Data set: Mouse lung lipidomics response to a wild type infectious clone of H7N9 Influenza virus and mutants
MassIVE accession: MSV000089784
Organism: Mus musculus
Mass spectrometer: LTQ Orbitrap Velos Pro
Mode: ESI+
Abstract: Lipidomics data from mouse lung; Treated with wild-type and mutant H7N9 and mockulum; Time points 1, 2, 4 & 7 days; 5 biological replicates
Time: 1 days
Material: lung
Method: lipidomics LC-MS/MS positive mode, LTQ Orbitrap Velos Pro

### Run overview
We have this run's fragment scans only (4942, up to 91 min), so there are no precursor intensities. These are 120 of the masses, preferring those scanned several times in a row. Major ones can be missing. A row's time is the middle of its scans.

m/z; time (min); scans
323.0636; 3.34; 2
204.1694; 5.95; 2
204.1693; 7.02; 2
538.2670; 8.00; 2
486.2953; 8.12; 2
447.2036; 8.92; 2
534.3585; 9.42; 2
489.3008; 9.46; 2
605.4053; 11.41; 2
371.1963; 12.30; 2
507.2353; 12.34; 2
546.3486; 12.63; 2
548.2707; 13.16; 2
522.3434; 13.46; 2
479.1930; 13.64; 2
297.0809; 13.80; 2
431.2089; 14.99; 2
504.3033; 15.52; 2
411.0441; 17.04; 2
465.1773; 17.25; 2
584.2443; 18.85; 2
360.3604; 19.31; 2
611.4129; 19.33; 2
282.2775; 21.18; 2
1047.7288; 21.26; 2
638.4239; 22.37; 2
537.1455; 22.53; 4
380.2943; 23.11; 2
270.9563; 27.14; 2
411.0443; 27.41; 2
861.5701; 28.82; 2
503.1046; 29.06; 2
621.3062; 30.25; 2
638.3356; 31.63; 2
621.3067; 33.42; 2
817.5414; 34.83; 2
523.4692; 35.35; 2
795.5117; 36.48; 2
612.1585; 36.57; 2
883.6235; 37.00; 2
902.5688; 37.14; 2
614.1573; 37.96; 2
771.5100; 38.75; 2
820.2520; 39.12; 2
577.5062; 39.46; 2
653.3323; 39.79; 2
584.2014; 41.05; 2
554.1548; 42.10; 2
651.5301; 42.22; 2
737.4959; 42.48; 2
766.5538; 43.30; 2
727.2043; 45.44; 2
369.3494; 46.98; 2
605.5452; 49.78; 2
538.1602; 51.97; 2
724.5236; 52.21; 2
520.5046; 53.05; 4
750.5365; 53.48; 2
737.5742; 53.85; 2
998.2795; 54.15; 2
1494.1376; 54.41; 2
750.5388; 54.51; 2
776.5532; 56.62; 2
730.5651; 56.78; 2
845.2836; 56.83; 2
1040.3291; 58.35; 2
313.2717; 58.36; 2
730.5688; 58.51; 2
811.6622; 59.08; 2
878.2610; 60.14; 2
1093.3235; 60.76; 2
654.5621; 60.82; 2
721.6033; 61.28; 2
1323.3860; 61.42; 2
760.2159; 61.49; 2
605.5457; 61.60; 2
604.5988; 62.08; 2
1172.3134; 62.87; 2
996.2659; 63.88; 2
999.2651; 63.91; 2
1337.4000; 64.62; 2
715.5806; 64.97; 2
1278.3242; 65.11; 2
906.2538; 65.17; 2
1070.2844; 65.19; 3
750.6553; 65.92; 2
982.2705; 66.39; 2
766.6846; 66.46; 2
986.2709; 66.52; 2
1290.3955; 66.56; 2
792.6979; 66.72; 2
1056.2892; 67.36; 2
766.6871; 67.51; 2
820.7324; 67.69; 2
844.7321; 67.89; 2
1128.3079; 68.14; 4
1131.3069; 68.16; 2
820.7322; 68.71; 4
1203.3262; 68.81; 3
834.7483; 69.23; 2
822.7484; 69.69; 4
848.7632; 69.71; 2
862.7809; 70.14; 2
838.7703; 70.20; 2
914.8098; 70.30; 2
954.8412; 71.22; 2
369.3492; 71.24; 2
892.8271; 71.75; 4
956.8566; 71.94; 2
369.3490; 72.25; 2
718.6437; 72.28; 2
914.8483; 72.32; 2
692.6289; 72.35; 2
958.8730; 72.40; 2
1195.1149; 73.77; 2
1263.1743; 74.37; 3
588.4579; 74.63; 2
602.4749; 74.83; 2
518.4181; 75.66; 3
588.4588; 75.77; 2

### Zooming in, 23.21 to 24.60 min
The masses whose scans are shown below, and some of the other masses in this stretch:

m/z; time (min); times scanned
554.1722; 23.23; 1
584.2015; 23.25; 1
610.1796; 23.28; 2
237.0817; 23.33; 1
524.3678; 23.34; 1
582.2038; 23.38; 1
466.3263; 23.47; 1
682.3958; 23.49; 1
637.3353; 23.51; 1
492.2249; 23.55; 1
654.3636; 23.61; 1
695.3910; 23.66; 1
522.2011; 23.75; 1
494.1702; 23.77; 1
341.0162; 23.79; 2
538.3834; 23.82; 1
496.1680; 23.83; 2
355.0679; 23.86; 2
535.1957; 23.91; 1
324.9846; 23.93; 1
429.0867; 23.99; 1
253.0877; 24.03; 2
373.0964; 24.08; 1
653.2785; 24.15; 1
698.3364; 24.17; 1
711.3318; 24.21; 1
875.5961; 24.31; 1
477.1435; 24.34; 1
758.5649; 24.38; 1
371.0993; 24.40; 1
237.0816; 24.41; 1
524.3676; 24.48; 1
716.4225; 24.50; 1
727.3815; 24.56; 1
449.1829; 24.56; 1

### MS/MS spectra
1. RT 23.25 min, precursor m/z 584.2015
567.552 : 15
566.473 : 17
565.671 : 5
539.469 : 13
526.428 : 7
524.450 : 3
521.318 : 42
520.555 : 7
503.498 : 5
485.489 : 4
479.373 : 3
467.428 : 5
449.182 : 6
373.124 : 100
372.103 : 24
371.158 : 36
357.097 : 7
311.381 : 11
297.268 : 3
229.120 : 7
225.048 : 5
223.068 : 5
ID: Likely formula C29H31ClFN5O5 ([M+H]+, ion C29H32ClFN5O5+). This scan alone may not settle the call.
Peak assignments:
  371.158 = C20H23N2O5+
  372.103 = C23H15FNO3+
  449.182 = C23H30ClN2O5+ (C6H2FN3 lost)

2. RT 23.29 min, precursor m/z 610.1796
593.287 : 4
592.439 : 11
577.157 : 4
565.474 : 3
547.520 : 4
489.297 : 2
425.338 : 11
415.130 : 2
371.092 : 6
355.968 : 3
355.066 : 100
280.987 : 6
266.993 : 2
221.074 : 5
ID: Reads as siloxane background ion. This scan alone may not settle the call.

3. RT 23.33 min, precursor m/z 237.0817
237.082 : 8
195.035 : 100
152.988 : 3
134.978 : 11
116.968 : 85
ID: Reads as inorganic or metal-containing ion.

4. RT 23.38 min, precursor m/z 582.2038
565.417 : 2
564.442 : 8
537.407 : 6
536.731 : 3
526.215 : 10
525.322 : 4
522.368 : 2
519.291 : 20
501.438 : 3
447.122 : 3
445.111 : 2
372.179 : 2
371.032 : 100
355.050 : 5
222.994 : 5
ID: Reads as siloxane background ion. This scan alone may not settle the call.

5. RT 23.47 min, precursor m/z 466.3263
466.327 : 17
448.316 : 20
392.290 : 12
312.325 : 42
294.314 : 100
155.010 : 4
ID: Likely formula C23H48NO6P ([M+H]+, ion C23H49NO6P+).
Peak assignments:
  155.010 = C3H8O5P+
  294.314 = C20H40N+ (C3H9O6P lost)
  312.325 = C20H42NO+ (C3H7O5P lost)
  392.290 = C20H43NO4P+ (C3H6O2 lost)
  448.316 = C23H47NO5P+ (H2O lost)
  466.327 = C23H49NO6P+ (precursor)

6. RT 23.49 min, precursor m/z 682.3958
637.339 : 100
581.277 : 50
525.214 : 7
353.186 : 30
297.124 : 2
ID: Precursor loses C2H7N to 637.339.

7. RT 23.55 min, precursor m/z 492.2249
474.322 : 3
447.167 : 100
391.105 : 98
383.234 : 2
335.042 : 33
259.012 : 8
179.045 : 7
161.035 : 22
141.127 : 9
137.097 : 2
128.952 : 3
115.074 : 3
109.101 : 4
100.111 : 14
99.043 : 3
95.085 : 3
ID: Precursor loses C2H7N to 447.167. Small ions: 141.127 C9H17O+, 100.111 C6H14N+.

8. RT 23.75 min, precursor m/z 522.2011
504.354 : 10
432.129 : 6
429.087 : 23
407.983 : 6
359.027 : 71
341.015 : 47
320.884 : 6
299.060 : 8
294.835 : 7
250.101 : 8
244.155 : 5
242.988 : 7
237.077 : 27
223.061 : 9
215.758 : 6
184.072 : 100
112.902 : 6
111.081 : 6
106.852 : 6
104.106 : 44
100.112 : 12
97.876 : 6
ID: Small ions: 111.081 C7H11O+, 104.106 C5H14NO+, 100.112 C6H14N+.

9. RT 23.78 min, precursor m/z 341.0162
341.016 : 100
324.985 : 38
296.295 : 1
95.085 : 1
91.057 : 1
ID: Formula candidates: C14H14ClN2O2S2+, score 0.10.

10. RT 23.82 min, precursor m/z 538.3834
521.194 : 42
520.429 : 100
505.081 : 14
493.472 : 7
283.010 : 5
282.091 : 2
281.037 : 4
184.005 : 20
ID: Ion formula probably C27H57NO7P+. Much of the strong signal is not assigned to this ion.

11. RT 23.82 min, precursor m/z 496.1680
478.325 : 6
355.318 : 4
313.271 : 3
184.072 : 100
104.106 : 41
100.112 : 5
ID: Formula candidates: C25H26N3O8+, score 0.31. Small ions: 104.106 C5H14NO+, 100.112 C6H14N+.

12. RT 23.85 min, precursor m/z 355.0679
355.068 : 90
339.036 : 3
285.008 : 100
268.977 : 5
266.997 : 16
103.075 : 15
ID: Reads as siloxane background ion.

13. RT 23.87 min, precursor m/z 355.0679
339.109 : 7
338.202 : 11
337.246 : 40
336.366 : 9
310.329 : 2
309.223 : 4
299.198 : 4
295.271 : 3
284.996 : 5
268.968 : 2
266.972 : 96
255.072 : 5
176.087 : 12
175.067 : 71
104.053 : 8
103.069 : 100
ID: Reads as siloxane background ion. This scan alone may not settle the call.

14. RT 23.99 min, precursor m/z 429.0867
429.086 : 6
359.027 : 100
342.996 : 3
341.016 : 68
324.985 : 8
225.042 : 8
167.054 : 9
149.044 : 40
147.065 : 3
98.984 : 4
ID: Reads as siloxane background ion.

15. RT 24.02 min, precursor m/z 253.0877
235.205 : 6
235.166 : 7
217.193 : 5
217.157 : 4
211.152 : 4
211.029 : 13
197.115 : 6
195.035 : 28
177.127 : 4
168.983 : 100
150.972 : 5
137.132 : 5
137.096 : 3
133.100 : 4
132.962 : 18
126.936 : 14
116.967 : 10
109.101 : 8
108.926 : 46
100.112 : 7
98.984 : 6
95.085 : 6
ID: Small ions: 109.101 C8H13+, 95.085 C7H11+.

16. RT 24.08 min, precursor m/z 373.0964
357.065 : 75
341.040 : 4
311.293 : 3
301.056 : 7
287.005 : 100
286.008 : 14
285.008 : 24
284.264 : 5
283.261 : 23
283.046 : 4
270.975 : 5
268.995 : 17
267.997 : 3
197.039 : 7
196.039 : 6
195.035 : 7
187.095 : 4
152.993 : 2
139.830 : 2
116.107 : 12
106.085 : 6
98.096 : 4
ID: Formula candidates: C13H17N4O9+, score 0.11. Small ions: 116.107 C6H14NO+, 106.085 C4H12NO2+.

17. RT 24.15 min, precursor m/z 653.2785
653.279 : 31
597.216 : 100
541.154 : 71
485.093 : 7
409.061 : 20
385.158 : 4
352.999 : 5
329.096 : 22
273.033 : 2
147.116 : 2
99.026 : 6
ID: Formula candidates: C36H42N2NaO8+, score 0.17. Precursor loses C4H8 to 597.216.

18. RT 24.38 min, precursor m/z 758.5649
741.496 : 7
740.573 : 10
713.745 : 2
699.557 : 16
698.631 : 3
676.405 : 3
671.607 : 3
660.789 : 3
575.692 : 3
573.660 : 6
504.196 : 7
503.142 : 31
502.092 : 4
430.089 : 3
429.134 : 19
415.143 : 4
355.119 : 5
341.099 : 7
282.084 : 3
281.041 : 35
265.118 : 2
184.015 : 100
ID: Ion formula probably C42H81NO8P+. Likely class: Glycerophospholipids.
Peak assignments:
  184.015 = C7H7NO3P+
  281.041 = C9H14O8P+

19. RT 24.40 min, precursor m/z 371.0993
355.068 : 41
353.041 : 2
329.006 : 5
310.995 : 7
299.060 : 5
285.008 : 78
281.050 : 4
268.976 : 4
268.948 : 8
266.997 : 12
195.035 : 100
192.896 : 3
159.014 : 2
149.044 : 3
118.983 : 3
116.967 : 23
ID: Reads as siloxane background ion.

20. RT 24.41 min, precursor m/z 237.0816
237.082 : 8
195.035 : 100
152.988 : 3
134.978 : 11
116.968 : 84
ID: Reads as inorganic or metal-containing ion.

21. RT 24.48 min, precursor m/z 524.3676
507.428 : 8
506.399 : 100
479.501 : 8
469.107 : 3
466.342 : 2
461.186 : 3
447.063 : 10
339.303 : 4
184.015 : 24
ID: Ion formula probably C26H55NO7P+. Much of the strong signal is not assigned to this ion.

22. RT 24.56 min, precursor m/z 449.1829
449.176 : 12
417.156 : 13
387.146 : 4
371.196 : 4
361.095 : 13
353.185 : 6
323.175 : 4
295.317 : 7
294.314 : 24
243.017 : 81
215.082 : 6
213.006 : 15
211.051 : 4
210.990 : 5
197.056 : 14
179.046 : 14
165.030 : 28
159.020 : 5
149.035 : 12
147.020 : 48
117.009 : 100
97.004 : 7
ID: Ion formula probably C20H35O7P2+.
Peak assignments:
  97.004 = CH6O3P+
  147.020 = C5H8O3P+
  149.035 = C5H10O3P+
  159.020 = C6H8O3P+
  165.030 = C5H10O4P+
  179.046 = C6H12O4P+
  210.990 = C5H9O5P2+
  213.006 = C5H11O5P2+
  215.082 = C10H16O3P+
  243.017 = C6H13O6P2+
  323.175 = C18H28O3P+ (C2H7O4P lost)
  353.185 = C19H30O4P+ (CH5O3P lost)
  361.095 = C15H23O6P2+ (C5H12O lost)
  417.156 = C19H31O6P2+ (CH4O lost)

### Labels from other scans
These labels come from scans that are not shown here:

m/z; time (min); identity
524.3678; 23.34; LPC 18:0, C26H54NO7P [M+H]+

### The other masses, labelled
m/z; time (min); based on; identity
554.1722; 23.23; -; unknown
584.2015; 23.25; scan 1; probably C29H31ClFN5O5 [M+H]+
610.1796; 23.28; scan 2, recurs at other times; probably a siloxane background ion (perhaps background, or a peak's tail)
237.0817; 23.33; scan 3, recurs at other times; probably an inorganic or metal-containing ion (perhaps background, or a peak's tail)
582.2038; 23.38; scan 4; probably a siloxane background ion
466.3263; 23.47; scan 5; probably C23H48NO6P [M+H]+
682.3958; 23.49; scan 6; unknown
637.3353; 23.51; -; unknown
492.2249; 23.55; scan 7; unknown
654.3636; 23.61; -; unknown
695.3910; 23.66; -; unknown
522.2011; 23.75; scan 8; unknown
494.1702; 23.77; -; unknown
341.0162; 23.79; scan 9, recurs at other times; unknown (perhaps background, or a peak's tail)
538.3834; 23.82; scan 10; tentatively C27H57NO7P+ (the spectrum may be mixed)
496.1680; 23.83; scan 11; unknown
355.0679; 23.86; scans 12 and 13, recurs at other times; probably a siloxane background ion (perhaps background, or a peak's tail)
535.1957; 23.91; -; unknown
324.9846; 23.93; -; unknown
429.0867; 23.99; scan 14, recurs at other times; probably a siloxane background ion (perhaps background, or a peak's tail)
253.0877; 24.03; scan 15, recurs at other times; unknown (perhaps background, or a peak's tail)
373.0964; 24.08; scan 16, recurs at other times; unknown (perhaps background, or a peak's tail)
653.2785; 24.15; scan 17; unknown
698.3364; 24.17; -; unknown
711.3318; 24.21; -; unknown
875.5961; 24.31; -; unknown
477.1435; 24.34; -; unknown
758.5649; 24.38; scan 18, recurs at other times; tentatively C42H81NO8P+ (perhaps background, or a peak's tail)
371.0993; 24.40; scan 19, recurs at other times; probably a siloxane background ion (perhaps background, or a peak's tail)
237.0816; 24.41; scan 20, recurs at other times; probably an inorganic or metal-containing ion (perhaps background, or a peak's tail)
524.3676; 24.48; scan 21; tentatively C26H55NO7P+ (the spectrum may be mixed)
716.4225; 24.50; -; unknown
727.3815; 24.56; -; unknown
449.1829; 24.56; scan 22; tentatively C20H35O7P2+